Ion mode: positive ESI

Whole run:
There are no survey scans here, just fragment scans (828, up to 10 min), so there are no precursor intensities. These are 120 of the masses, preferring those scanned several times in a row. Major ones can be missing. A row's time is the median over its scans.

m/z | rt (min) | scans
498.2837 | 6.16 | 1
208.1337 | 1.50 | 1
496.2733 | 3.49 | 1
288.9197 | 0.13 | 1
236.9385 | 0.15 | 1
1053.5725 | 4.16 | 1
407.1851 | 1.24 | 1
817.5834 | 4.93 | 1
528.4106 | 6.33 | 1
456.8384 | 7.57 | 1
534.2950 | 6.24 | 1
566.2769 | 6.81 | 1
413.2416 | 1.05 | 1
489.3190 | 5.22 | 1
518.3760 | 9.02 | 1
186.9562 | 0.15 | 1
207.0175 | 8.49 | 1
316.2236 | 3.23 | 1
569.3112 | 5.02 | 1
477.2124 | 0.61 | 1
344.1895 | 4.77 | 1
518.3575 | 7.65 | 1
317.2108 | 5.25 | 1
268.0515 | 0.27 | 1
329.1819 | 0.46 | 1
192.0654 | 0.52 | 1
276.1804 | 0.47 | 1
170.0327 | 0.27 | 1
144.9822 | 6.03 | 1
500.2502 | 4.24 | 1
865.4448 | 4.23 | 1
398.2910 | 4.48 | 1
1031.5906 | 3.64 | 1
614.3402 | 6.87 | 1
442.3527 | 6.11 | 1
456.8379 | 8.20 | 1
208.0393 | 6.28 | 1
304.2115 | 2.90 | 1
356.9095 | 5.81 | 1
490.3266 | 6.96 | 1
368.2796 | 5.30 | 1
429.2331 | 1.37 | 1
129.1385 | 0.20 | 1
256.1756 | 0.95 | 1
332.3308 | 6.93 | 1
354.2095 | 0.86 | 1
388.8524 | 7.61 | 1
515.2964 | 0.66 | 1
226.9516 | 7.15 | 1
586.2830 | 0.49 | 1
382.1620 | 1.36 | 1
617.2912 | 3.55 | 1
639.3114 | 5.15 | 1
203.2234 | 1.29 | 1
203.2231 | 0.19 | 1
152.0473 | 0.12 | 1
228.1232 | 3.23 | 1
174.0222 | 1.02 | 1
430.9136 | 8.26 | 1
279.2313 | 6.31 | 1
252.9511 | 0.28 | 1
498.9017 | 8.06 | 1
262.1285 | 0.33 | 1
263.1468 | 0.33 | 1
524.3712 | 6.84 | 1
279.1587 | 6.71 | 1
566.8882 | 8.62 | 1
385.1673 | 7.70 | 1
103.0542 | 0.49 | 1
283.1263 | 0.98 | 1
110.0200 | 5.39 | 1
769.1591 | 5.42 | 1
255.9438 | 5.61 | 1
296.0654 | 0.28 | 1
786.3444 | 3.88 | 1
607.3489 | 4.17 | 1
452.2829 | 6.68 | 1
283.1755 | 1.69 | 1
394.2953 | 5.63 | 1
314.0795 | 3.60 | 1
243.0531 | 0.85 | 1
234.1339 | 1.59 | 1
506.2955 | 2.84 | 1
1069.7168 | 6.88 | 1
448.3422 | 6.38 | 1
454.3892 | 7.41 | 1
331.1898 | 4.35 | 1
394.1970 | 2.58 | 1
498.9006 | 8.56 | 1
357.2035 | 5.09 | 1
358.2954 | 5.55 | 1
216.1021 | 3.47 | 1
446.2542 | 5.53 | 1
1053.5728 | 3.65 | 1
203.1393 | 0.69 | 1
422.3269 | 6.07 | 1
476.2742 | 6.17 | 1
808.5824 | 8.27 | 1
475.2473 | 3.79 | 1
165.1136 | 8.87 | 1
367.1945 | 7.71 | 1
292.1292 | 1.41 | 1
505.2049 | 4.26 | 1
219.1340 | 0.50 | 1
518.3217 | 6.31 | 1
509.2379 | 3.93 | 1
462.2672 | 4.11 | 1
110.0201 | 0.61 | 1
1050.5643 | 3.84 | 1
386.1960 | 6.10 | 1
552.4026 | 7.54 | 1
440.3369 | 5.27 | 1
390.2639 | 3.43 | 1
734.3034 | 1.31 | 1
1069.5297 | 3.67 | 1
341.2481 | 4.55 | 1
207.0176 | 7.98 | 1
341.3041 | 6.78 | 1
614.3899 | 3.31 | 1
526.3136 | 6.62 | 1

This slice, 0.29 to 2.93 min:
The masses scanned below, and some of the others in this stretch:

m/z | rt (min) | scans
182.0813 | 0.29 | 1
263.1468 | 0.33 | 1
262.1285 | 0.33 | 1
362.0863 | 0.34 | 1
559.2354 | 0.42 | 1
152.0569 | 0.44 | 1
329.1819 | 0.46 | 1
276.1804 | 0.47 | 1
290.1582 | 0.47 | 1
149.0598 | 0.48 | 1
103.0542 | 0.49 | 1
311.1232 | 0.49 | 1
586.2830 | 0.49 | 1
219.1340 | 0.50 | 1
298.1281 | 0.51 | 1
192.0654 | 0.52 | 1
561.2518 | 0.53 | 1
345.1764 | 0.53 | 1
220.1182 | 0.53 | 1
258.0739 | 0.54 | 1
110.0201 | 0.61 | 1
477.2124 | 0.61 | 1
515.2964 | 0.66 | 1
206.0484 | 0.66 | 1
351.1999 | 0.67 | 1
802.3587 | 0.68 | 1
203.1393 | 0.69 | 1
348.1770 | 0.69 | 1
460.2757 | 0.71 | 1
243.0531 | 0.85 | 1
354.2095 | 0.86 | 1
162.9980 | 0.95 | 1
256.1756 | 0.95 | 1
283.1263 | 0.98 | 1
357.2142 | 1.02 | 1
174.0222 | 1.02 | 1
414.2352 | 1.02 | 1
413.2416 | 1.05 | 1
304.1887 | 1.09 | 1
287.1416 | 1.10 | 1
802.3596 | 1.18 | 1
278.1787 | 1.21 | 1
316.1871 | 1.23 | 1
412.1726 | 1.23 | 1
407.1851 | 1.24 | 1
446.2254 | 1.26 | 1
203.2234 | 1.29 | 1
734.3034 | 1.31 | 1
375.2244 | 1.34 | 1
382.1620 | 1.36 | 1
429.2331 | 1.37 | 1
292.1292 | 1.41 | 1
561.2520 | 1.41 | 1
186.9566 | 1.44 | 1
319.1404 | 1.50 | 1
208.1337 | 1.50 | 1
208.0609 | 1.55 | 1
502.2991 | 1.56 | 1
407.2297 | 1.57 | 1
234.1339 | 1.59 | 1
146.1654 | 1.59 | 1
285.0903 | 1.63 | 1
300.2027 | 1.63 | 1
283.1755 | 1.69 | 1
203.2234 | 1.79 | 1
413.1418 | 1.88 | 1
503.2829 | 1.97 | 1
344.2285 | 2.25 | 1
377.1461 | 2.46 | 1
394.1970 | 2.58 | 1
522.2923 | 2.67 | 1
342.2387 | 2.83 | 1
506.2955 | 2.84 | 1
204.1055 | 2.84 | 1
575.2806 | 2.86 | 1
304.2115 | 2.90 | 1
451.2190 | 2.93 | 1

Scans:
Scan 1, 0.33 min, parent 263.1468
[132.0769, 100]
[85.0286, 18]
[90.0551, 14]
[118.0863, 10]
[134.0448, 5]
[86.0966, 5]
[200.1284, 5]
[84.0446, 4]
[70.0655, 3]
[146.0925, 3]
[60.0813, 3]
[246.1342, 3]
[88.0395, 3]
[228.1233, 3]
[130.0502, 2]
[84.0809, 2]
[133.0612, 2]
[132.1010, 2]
Tentative composition C8H19N6O4+.
Fragment ions: 134.0448 = C4H8NO4+ (C4H11N5 lost); 132.0769 = C4H10N3O2+ (C4H9N3O2 lost); 118.0863 = C5H12NO2+ (C3H7N5O2 lost); 90.0551 = C3H8NO2+ (C5H11N5O2 lost); 86.0966 = C5H12N+ (C3H7N5O4 lost); 85.0286 = C4H5O2+ (C4H14N6O2 lost); 84.0446 = C4H6NO+ (C4H13N5O3 lost)

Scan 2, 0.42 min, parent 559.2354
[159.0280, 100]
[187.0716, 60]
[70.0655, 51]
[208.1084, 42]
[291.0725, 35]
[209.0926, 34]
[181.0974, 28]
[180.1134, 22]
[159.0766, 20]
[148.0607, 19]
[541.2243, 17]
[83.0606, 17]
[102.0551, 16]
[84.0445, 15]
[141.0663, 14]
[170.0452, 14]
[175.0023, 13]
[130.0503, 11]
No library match. Formula: undetermined. Precursor loses H2O to 541.2243. Low-mass fragments fit 170.0452 C7H8NO4+, 159.0766 C6H11N2O3+, 148.0607 C5H10NO4+, 141.0663 C6H9N2O2+, 130.0503 C5H8NO3+, 102.0551 C4H8NO2+, 84.0445 C4H6NO+, 83.0606 C4H7N2+, 70.0655 C4H8N+. Possible markers: 84.0445 (glutamate or glutamine fragment), 70.0655 (proline immonium).

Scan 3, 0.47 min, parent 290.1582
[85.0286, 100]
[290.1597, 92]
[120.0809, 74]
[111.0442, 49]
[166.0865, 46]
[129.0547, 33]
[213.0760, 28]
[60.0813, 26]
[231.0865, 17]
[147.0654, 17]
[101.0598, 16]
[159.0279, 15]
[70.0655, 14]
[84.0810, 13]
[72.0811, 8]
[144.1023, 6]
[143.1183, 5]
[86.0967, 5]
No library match. Formula: undetermined. Low-mass fragments fit 147.0654 C6H11O4+, 129.0547 C6H9O3+, 120.0809 C8H10N+, 111.0442 C6H7O2+, 101.0598 C5H9O2+, 85.0286 C4H5O2+, 84.0810 C5H10N+, 72.0811 C4H10N+, 70.0655 C4H8N+, 60.0813 C3H10N+. Possible markers: 120.0809 (phenylalanine immonium), 85.0286 (the acylcarnitine marker).

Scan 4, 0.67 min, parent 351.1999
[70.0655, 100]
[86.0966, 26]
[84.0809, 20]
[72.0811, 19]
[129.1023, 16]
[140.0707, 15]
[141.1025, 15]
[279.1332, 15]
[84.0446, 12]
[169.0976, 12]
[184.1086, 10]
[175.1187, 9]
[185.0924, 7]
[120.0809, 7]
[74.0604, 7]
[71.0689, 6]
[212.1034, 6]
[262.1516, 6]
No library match. Formula: undetermined. Low-mass fragments fit 169.0976 C8H13N2O2+, 141.1025 C7H13N2O+, 140.0707 C7H10NO2+, 129.1023 C6H13N2O+, 120.0809 C8H10N+, 86.0966 C5H12N+, 84.0809 C5H10N+, 84.0446 C4H6NO+, 74.0604 C3H8NO+, 72.0811 C4H10N+, 70.0655 C4H8N+. Possible markers: 86.0966 (leucine or isoleucine immonium), 84.0809 (lysine or pipecolate immonium), 70.0655 (proline immonium).

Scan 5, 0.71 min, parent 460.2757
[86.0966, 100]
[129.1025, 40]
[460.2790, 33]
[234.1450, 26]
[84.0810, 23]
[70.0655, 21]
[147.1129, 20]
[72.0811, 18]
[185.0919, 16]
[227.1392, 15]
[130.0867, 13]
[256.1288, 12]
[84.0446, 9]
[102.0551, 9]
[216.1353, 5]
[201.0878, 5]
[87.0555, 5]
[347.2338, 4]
Ion C20H38N5O7+, likely [M+H]+ of C20H37N5O7; structure open. This scan alone may not settle the call.
Fragment ions: 460.2790 = C20H38N5O7+ precursor; 256.1288 = C11H18N3O4+; 234.1450 = C9H20N3O4+; 227.1392 = C11H19N2O3+; 216.1353 = C9H18N3O3+; 201.0878 = C8H13N2O4+; 185.0919 = C8H13N2O3+; 147.1129 = C6H15N2O2+; 130.0867 = C6H12NO2+; 129.1025 = C6H13N2O+; 102.0551 = C4H8NO2+; 87.0555 = C3H7N2O+; 86.0966 = C5H12N+; 84.0810 = C5H10N+; 84.0446 = C4H6NO+; 72.0811 = C4H10N+; 70.0655 = C4H8N+

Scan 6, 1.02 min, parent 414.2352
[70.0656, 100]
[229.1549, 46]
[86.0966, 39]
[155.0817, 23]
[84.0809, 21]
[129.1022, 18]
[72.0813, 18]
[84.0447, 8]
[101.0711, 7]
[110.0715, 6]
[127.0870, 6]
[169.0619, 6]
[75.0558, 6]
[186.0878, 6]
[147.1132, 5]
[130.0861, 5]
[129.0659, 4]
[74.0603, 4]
Ion C18H32N5O6+, likely [M+H]+ of C18H31N5O6; structure open.
Fragment ions: 229.1549 = C11H21N2O3+ (C7H11N3O3 lost); 186.0878 = C7H12N3O3+; 169.0619 = C7H9N2O3+; 155.0817 = C7H11N2O2+; 147.1132 = C6H15N2O2+; 130.0861 = C6H12NO2+; 129.1022 = C6H13N2O+; 129.0659 = C5H9N2O2+; 127.0870 = C6H11N2O+; 110.0715 = C5H8N3+; 101.0711 = C4H9N2O+; 86.0966 = C5H12N+; 84.0809 = C5H10N+; 84.0447 = C4H6NO+; 75.0558 = C2H7N2O+; 72.0813 = C4H10N+; 70.0656 = C4H8N+

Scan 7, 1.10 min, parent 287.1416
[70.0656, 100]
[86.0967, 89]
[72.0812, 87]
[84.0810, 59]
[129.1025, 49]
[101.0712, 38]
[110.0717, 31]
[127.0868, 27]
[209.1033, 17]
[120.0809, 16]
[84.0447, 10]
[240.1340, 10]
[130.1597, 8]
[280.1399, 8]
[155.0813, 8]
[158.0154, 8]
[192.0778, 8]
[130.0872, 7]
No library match. Formula: undetermined. Low-mass fragments fit 155.0813 C7H11N2O2+, 130.1597 C8H20N+, 129.1025 C6H13N2O+, 127.0868 C6H11N2O+, 120.0809 C8H10N+, 101.0712 C4H9N2O+, 86.0967 C5H12N+, 84.0810 C5H10N+, 84.0447 C4H6NO+, 72.0812 C4H10N+, 70.0656 C4H8N+. Possible markers: 120.0809 (phenylalanine immonium), 86.0967 (leucine or isoleucine immonium), 84.0810 (lysine or pipecolate immonium).

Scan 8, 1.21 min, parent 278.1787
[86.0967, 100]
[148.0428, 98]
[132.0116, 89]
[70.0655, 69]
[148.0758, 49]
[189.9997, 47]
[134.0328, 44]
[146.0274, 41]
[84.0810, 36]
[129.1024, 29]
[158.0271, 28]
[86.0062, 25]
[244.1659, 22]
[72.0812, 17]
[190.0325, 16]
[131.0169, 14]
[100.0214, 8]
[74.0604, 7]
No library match. Formula candidates: C13H28NO3S+, score 0.55. The first would be C13H27NO3S as [M+H]+. Assuming C13H28NO3S+: assigned ions: 148.0428 C5H10NO2S+, 146.0274 C5H8NO2S+, 132.0116 C4H6NO2S+, 131.0169 C5H7O2S+, 100.0214 C4H6NS+, 86.0967 C5H12N+, 86.0062 C3H4NS+, 84.0810 C5H10N+, 74.0604 C3H8NO+, 72.0812 C4H10N+, 70.0655 C4H8N+.

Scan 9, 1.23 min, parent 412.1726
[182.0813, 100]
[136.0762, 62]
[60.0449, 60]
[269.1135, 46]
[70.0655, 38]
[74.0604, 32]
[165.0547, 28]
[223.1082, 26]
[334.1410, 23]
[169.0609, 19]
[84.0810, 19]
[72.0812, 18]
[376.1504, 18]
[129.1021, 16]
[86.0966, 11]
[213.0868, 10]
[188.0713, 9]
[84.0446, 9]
Ion C18H26N3O8+, likely [M+H]+ of C18H25N3O8; structure open. Likely class: Polypeptides.
Fragment ions: 376.1504 = C18H22N3O6+ (2 H2O lost); 334.1410 = C16H20N3O5+ (C2H6O3 lost); 269.1135 = C12H17N2O5+ (C6H9NO3 lost); 223.1082 = C11H15N2O3+ (C7H11NO5 lost); 213.0868 = C9H13N2O4+ (C9H13NO4 lost); 188.0713 = C11H10NO2+; 182.0813 = C9H12NO3+; 169.0609 = C7H9N2O3+; 165.0547 = C9H9O3+; 136.0762 = C8H10NO+; 129.1021 = C6H13N2O+; 86.0966 = C5H12N+; 84.0810 = C5H10N+; 84.0446 = C4H6NO+; 74.0604 = C3H8NO+; 72.0812 = C4H10N+; 70.0655 = C4H8N+; 60.0449 = C2H6NO+

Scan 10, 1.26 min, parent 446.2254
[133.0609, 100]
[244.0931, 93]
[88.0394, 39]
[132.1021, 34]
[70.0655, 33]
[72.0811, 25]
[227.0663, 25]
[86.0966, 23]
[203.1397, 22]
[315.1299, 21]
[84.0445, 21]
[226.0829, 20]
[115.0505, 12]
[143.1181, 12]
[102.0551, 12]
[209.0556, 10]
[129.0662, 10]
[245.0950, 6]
Ion C18H32N5O8+, likely [M+H]+ of C18H31N5O8; structure open.
Ranked candidates for C18H31N5O8 [M+H]+: CC(C)CC(NC(=O)C(C)NC(=O)C(CCC(N)=O)NC(=O)C(N)CC(=O)O)C(=O)O (in silico): 0.11; CCC(C)C(NC(=O)C(C)NC(=O)C(CCC(N)=O)NC(=O)C(N)CC(=O)O)C(=O)O (in silico): 0.04; other: 0.85
Fragment ions: 315.1299 = C12H19N4O6+ (C6H13NO2 lost); 244.0931 = C9H14N3O5+; 227.0663 = C9H11N2O5+; 226.0829 = C9H12N3O4+; 209.0556 = C9H9N2O4+; 203.1397 = C9H19N2O3+; 143.1181 = C7H15N2O+; 133.0609 = C4H9N2O3+; 132.1021 = C6H14NO2+; 129.0662 = C5H9N2O2+; 115.0505 = C4H7N2O2+; 102.0551 = C4H8NO2+; 88.0394 = C3H6NO2+; 86.0966 = C5H12N+; 84.0445 = C4H6NO+; 72.0811 = C4H10N+; 70.0655 = C4H8N+

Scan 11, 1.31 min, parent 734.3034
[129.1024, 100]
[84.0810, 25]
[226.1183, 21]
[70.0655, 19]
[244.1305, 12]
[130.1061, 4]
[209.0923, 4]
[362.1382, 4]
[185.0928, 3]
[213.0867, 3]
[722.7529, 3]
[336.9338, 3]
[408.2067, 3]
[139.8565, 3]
Composition C29H48N7O13S+; not identified further.
Fragment ions: 244.1305 = C11H14N7+; 226.1183 = C10H16N3O3+; 209.0923 = C10H13N2O3+; 129.1024 = C6H13N2O+; 84.0810 = C5H10N+; 70.0655 = C4H8N+

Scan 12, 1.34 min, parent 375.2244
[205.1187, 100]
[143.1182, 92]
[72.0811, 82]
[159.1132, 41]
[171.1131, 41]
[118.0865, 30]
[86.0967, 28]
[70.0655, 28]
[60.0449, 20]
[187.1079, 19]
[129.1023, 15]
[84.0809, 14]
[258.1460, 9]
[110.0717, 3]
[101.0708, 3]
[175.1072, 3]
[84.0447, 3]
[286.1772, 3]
Ion C16H31N4O6+, likely [M+H]+ of C16H30N4O6; structure open.
Fragment ions: 258.1460 = C11H20N3O4+ (C5H11NO2 lost); 205.1187 = C8H17N2O4+ (C8H14N2O2 lost); 187.1079 = C8H15N2O3+ (C8H16N2O3 lost); 171.1131 = C8H15N2O2+; 159.1132 = C7H15N2O2+; 143.1182 = C7H15N2O+; 129.1023 = C6H13N2O+; 118.0865 = C5H12NO2+; 86.0967 = C5H12N+; 84.0809 = C5H10N+; 72.0811 = C4H10N+; 70.0655 = C4H8N+; 60.0449 = C2H6NO+

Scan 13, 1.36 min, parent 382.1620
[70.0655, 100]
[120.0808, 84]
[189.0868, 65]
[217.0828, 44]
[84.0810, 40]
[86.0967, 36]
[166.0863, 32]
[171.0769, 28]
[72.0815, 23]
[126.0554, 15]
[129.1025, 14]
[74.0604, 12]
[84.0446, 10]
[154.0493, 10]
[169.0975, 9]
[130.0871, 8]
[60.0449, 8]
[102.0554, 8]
Ion C17H24N3O7+, likely [M+H]+ of C17H23N3O7; structure open.
Ranked candidates for C17H23N3O7 [M+H]+: Asp-Thr-Phe, CC(O)C(NC(=O)C(N)CC(=O)O)C(=O)NC(Cc1ccccc1)C(=O)O: 0.09; Ser-Glu-Phe, NC(CO)C(=O)NC(CCC(=O)O)C(=O)NC(Cc1ccccc1)C(=O)O: 0.07; Glu-Ser-Phe, NC(CCC(=O)O)C(=O)NC(CO)C(=O)NC(Cc1ccccc1)C(=O)O: 0.04; other: 0.80
Fragment ions: 217.0828 = C8H13N2O5+ (C9H11NO2 lost); 189.0868 = C7H13N2O4+ (C10H11NO3 lost); 171.0769 = C7H11N2O3+; 169.0975 = C8H13N2O2+; 166.0863 = C9H12NO2+; 154.0493 = C7H8NO3+; 130.0871 = C6H12NO2+; 129.1025 = C6H13N2O+; 126.0554 = C6H8NO2+; 120.0808 = C8H10N+; 102.0554 = C4H8NO2+; 86.0967 = C5H12N+; 84.0810 = C5H10N+; 84.0446 = C4H6NO+; 74.0604 = C3H8NO+; 72.0815 = C4H10N+; 70.0655 = C4H8N+; 60.0449 = C2H6NO+

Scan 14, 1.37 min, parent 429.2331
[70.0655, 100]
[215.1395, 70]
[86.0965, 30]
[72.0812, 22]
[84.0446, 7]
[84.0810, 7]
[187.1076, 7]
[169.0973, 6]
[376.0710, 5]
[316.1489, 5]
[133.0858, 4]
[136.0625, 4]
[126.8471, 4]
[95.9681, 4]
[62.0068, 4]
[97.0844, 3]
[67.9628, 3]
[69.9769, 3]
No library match. Formula: undetermined. Low-mass fragments fit 169.0973 C8H13N2O2+, 86.0965 C5H12N+, 84.0810 C5H10N+, 84.0446 C4H6NO+, 72.0812 C4H10N+, 70.0655 C4H8N+. Possible markers: 86.0965 (leucine or isoleucine immonium), 70.0655 (proline immonium).

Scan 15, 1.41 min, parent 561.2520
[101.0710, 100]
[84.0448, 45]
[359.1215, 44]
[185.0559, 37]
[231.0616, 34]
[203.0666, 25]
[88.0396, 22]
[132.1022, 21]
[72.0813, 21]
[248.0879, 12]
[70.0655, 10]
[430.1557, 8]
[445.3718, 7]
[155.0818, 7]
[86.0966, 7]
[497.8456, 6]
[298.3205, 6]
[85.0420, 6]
Ion C22H37N6O11+, likely [M+H]+ of C22H36N6O11; structure open.
Ranked candidates for C22H36N6O11 [M+H]+: CC(C)CC(NC(=O)C(C)NC(=O)C(CCC(N)=O)NC(=O)C(CC(=O)O)NC(=O)C(N)CC(=O)O)C(=O)O (in silico): 0.16; CCC(C)C(NC(=O)C(C)NC(=O)C(CCC(N)=O)NC(=O)C(CC(=O)O)NC(=O)C(N)CC(=O)O)C(=O)O (in silico): 0.06; other: 0.78
Fragment ions: 359.1215 = C15H21NO9+•; 248.0879 = C8H14N3O6+; 231.0616 = C8H11N2O6+; 203.0666 = C7H11N2O5+; 185.0559 = C7H9N2O4+; 155.0818 = C7H11N2O2+; 132.1022 = C6H14NO2+; 101.0710 = C4H9N2O+; 88.0396 = C3H6NO2+; 86.0966 = C5H12N+; 84.0448 = C4H6NO+; 72.0813 = C4H10N+; 70.0655 = C4H8N+

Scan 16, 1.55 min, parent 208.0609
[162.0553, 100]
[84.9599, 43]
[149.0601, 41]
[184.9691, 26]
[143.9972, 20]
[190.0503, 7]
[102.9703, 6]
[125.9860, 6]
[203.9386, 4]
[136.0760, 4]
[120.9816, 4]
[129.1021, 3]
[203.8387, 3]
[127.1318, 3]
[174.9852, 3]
Probably not a sample metabolite as such: calcium adduct ion, CaC4H14N3O4+.

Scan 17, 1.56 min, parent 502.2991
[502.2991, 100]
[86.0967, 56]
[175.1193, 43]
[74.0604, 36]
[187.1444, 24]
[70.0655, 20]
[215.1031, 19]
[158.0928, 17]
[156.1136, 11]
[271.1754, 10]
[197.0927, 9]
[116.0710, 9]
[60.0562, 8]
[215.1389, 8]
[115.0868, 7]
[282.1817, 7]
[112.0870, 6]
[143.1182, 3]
Ion C21H40N7O7+, likely [M+H]+ of C21H39N7O7; structure open. Likely class: Carboxylic acids and derivatives.
Fragment ions: 502.2991 = C21H40N7O7+ precursor; 282.1817 = C14H24N3O3+; 271.1754 = C10H21N7O2+•; 215.1389 = C10H19N2O3+; 215.1031 = C9H15N2O4+; 197.0927 = C9H13N2O3+; 187.1444 = C9H19N2O2+; 175.1193 = C6H15N4O2+; 158.0928 = C6H12N3O2+; 156.1136 = C7H14N3O+; 143.1182 = C7H15N2O+; 116.0710 = C5H10NO2+; 115.0868 = C5H11N2O+; 112.0870 = C5H10N3+; 86.0967 = C5H12N+; 74.0604 = C3H8NO+; 70.0655 = C4H8N+

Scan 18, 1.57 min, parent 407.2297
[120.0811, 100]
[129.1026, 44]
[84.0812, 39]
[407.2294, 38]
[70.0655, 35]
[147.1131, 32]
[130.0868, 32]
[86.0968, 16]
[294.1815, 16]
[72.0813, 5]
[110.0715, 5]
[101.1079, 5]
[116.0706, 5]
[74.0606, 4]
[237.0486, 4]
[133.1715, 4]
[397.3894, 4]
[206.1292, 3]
Ion C20H31N4O5+, likely [M+H]+ of C20H30N4O5; structure open.
Ranked candidates for C20H30N4O5 [M+H]+: CC(=O)NC(C)C(=O)NC(Cc1ccccc1)C(=O)NC(CCCCN)C(=O)O (in silico): 0.22; other: 0.78
Fragment ions: 407.2294 = C20H31N4O5+ precursor; 294.1815 = C15H24N3O3+ (C5H7NO2 lost); 147.1131 = C6H15N2O2+; 130.0868 = C6H12NO2+; 129.1026 = C6H13N2O+; 120.0811 = C8H10N+; 116.0706 = C5H10NO2+; 110.0715 = C5H8N3+; 101.1079 = C5H13N2+; 86.0968 = C5H12N+; 84.0812 = C5H10N+; 74.0606 = C3H8NO+; 72.0813 = C4H10N+; 70.0655 = C4H8N+

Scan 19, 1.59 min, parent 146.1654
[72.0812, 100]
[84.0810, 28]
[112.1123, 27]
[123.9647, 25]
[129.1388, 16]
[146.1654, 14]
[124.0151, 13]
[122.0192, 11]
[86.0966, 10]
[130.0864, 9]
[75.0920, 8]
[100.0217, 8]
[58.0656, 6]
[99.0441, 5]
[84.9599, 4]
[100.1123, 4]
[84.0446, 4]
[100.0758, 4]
[M+H]+ of C7H19N3, probably spermidine, NCCCCNCCCN. This scan alone may not settle the call.
Ranked candidates for C7H19N3 [M+H]+: spermidine, NCCCCNCCCN: 0.78; other: 0.22
Fragment ions: 146.1654 = C7H20N3+ precursor; 129.1388 = C7H17N2+ (NH3 lost); 100.1123 = C6H14N+ (CH6N2 lost); 86.0966 = C5H12N+ (C2H8N2 lost); 75.0920 = C3H11N2+ (C4H9N lost); 72.0812 = C4H10N+ (*CCCCN); 58.0656 = C3H8N+ (C4H12N2 lost)

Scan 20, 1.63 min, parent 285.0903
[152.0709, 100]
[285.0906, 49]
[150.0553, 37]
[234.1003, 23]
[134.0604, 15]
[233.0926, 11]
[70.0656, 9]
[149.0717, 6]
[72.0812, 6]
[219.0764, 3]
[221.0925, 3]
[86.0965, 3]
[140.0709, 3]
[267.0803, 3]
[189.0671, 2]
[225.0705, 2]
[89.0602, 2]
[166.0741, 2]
Ion C12H17N2O4S+; neutral C12H16N2O4S, RDBE 6; structure open.
Fragment ions: 285.0906 = C12H17N2O4S+ precursor; 234.1003 = C12H14N2O3+•; 233.0926 = C12H13N2O3+; 152.0709 = C8H10NO2+ (C4H7NO2S lost); 150.0553 = C8H8NO2+ (C4H9NO2S lost); 149.0717 = C8H9N2O+ (C4H8O3S lost); 134.0604 = C8H8NO+ (C4H9NO3S lost); 72.0812 = C4H10N+; 70.0656 = C4H8N+

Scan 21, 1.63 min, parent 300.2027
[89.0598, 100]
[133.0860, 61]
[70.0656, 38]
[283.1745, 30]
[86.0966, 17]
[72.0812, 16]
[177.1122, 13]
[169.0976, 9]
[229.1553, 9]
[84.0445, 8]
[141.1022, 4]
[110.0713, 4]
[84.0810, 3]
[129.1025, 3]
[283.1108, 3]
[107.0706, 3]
Composition C12H30NO7+; not identified further. Likely class: Organooxygen compounds.
Fragment ions: 283.1745 = C12H27O7+ (NH3 lost); 133.0860 = C6H13O3+; 89.0598 = C4H9O2+

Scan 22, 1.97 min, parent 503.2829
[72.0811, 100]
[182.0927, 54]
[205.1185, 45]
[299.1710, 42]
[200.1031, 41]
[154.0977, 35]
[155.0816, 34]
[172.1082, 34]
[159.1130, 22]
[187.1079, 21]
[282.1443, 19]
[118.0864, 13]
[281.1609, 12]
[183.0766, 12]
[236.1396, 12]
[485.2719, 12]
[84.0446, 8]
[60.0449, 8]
Ion C21H39N6O8+, likely [M+H]+ of C21H38N6O8; structure open.
Ranked candidates for C21H38N6O8 [M+H]+: CC(NC(=O)C(N)CCC(N)=O)C(=O)NC(C(=O)NC(CO)C(=O)NC(C(=O)O)C(C)C)C(C)C (in silico): 0.22; other: 0.78
Fragment ions: 485.2719 = C21H37N6O7+ (H2O lost); 282.1443 = C13H20N3O4+; 281.1609 = C13H21N4O3+; 236.1396 = C12H18N3O2+; 205.1185 = C8H17N2O4+; 200.1031 = C8H14N3O3+; 187.1079 = C8H15N2O3+; 183.0766 = C8H11N2O3+; 182.0927 = C8H12N3O2+; 172.1082 = C7H14N3O2+; 159.1130 = C7H15N2O2+; 155.0816 = C7H11N2O2+; 154.0977 = C7H12N3O+; 118.0864 = C5H12NO2+; 84.0446 = C4H6NO+; 72.0811 = C4H10N+; 60.0449 = C2H6NO+

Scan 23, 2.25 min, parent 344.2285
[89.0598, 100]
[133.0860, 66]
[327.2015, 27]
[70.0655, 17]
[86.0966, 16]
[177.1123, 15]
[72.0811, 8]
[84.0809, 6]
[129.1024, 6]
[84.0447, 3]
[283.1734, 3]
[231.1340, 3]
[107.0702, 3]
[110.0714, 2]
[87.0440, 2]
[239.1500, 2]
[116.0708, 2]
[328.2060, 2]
[M+NH4]+ of C14H30O8: heptaethylene glycol, OCCOCCOCCOCCOCCOCCOCCO.
Ranked candidates for C14H30O8 [M+NH4]+: heptaethylene glycol, OCCOCCOCCOCCOCCOCCOCCO: 0.93; other: 0.07
Fragment ions: 327.2015 = C14H31O8+ (NH3 lost); 177.1123 = C8H17O4+ (*CCOCCOCCOCCO); 133.0860 = C6H13O3+ (*CCOCCOCCO); 89.0598 = C4H9O2+ (*CCOCCO)

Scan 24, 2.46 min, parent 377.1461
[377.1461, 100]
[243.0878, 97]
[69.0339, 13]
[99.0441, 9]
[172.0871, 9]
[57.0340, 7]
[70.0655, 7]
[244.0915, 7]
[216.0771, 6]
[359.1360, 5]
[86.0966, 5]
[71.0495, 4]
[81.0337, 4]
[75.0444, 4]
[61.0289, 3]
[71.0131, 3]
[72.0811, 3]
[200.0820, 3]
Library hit: Riboflavin; C17H20N4O6; [M+H]+; Cc1cc2nc3c(O)nc(=O)nc-3n(CC(O)C(O)C(O)CO)c2cc1C.
Fragment ions: 377.1461 = C17H21N4O6+ precursor; 359.1360 = C17H19N4O5+ (H2O lost); 243.0878 = C12H11N4O2+ (*n1c2nc(=O)nc(O)c-2nc2cc(C)c(C)cc21); 216.0771 = C11H10N3O2+ (C6H11NO4 lost); 200.0820 = C11H10N3O+ (C6H11NO5 lost); 172.0871 = C10H10N3+; 99.0441 = C5H7O2+; 81.0337 = C5H5O+; 75.0444 = C3H7O2+; 71.0495 = C4H7O+; 71.0131 = C3H3O2+; 69.0339 = C4H5O+; 61.0289 = C2H5O2+; 57.0340 = C3H5O+

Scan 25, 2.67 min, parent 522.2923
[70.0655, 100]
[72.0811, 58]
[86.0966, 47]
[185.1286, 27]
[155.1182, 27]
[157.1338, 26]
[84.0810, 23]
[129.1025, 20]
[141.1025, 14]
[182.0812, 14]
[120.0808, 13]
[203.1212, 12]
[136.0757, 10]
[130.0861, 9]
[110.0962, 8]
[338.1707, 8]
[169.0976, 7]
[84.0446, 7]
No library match. Formula candidates: C25H40N5O7+, score 0.28. Low-mass fragments fit 169.0976 C8H13N2O2+, 157.1338 C8H17N2O+, 155.1182 C8H15N2O+, 141.1025 C7H13N2O+, 136.0757 C8H10NO+, 130.0861 C6H12NO2+, 129.1025 C6H13N2O+, 120.0808 C8H10N+, 110.0962 C7H12N+, 86.0966 C5H12N+, 84.0810 C5H10N+, 84.0446 C4H6NO+, 72.0811 C4H10N+, 70.0655 C4H8N+. Possible markers: 86.0966 (leucine or isoleucine immonium), 84.0810 (lysine or pipecolate immonium), 70.0655 (proline immonium).

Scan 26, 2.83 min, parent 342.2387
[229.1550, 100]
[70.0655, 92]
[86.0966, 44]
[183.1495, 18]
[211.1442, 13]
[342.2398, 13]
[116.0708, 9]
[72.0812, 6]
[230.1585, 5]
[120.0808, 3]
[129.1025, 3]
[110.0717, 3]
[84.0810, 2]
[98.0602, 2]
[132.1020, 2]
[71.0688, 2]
[M+H]+, C17H31N3O4, CCC(C)C(N)C(=O)N1CCCC1C(=O)NC(C(=O)O)C(C)CC, diprotin A [level 2] A positional isomer or stereoisomer could give the same spectrum.
Fragment ions: 342.2398 = C17H32N3O4+ precursor; 229.1550 = C11H21N2O3+ (C6H11NO lost); 211.1442 = C11H19N2O2+ (C6H13NO2 lost); 183.1495 = C10H19N2O+ (C7H13NO3 lost); 132.1020 = C6H14NO2+; 129.1025 = C6H13N2O+; 116.0708 = C5H10NO2+; 98.0602 = C5H8NO+; 86.0966 = C5H12N+; 84.0810 = C5H10N+; 72.0812 = C4H10N+; 70.0655 = C4H8N+

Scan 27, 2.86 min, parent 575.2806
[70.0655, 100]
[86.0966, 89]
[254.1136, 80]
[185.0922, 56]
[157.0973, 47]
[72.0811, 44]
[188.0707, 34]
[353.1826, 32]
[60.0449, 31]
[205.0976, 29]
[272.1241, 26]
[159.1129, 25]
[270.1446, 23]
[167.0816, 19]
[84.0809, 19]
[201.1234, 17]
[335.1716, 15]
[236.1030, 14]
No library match. Formula: undetermined. Low-mass fragments fit 167.0816 C8H11N2O2+, 159.1129 C7H15N2O2+, 157.0973 C7H13N2O2+, 86.0966 C5H12N+, 84.0809 C5H10N+, 72.0811 C4H10N+, 70.0655 C4H8N+, 60.0449 C2H6NO+. Possible markers: 86.0966 (leucine or isoleucine immonium), 84.0809 (lysine or pipecolate immonium), 70.0655 (proline immonium).

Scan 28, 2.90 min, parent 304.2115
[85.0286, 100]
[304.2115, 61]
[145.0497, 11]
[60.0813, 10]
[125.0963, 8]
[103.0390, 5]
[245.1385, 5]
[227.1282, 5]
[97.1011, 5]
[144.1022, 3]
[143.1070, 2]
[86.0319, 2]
CAR 8:0;O, C15H29NO5, [M+H]+; acylcarnitine by its class-specific fragments.
Fragment ions: 304.2115 = C15H30NO5+ precursor; 245.1385 = C12H21O5+ (C3H9N lost); 227.1282 = C12H19O4+; 145.0497 = C6H9O4+ (C9H21NO lost); 125.0963 = C8H13O+ (C7H17NO4 lost); 103.0390 = C4H7O3+; 97.1011 = C7H13+; 85.0286 = C4H5O2+; 60.0813 = C3H10N+

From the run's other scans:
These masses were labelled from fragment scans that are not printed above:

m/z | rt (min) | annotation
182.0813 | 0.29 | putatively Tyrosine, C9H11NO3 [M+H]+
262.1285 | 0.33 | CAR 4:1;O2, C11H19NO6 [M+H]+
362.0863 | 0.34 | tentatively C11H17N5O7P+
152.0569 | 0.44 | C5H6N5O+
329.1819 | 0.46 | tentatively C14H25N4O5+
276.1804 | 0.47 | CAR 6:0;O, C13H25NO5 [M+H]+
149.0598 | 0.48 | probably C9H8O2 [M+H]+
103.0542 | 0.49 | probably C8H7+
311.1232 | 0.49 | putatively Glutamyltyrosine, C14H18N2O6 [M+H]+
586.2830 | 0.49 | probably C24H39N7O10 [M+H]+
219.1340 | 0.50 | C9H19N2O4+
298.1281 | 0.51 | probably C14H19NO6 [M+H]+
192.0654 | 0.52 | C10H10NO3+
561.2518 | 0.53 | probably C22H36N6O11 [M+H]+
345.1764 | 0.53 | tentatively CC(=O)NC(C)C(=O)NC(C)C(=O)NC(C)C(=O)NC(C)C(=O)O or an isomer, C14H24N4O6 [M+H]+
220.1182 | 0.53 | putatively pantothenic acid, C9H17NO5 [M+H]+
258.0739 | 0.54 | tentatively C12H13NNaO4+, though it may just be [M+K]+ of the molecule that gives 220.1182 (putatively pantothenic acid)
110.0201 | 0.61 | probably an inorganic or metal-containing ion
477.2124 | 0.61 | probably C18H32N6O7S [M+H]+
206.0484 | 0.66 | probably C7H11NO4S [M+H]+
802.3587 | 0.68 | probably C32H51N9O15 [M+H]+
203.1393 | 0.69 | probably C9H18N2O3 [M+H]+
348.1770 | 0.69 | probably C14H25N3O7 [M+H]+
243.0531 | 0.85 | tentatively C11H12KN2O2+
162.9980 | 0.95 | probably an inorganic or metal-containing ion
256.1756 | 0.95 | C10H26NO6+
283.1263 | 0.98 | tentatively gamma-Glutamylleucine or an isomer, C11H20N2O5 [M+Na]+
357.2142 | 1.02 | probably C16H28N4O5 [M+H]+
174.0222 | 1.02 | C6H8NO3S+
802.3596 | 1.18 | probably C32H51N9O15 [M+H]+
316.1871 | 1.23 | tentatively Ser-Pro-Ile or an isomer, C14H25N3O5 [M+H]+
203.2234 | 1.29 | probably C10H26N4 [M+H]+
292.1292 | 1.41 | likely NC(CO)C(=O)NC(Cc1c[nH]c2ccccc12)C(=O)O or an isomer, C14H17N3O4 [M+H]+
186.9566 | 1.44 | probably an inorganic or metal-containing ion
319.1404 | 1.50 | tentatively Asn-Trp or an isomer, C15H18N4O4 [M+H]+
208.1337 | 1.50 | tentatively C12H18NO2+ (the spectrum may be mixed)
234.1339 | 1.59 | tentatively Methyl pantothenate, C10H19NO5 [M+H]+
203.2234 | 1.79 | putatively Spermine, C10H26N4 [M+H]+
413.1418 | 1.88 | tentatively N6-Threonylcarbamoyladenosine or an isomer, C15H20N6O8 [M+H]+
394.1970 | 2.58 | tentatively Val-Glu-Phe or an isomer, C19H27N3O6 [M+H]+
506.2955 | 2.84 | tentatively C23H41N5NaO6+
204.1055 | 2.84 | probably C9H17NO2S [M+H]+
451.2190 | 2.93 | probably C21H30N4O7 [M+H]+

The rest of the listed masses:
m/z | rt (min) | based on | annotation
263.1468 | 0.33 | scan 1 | tentatively C8H19N6O4+
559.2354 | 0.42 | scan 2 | unassigned
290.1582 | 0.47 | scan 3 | unassigned
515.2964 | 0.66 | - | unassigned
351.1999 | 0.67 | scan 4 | unassigned
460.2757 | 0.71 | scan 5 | probably C20H37N5O7 [M+H]+
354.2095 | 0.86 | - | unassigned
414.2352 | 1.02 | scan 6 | probably C18H31N5O6 [M+H]+
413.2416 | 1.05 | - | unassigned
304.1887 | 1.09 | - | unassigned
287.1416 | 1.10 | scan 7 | unassigned
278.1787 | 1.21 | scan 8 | unassigned
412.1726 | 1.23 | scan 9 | probably C18H25N3O8 [M+H]+
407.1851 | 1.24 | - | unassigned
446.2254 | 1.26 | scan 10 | probably C18H31N5O8 [M+H]+
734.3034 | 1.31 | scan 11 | C29H48N7O13S+
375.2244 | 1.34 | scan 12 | probably C16H30N4O6 [M+H]+
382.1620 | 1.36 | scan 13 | probably C17H23N3O7 [M+H]+
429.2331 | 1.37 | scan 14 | unassigned
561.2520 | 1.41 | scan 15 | probably C22H36N6O11 [M+H]+
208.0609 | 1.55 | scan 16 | probably a calcium adduct ion
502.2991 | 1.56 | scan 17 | probably C21H39N7O7 [M+H]+
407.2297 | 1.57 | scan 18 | probably C20H30N4O5 [M+H]+
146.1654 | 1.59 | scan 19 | likely spermidine, C7H19N3 [M+H]+
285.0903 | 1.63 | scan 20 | C12H17N2O4S+
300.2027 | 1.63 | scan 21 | C12H30NO7+
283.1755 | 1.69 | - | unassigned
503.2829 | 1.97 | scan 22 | probably C21H38N6O8 [M+H]+
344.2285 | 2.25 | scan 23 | heptaethylene glycol, C14H30O8 [M+NH4]+, usually a lab contaminant
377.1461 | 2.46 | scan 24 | putatively Riboflavin, C17H20N4O6 [M+H]+
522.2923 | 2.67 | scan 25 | unassigned
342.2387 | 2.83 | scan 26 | putatively diprotin A or an isomer, C17H31N3O4 [M+H]+
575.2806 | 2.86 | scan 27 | unassigned
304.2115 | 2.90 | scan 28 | CAR 8:0;O, C15H29NO5 [M+H]+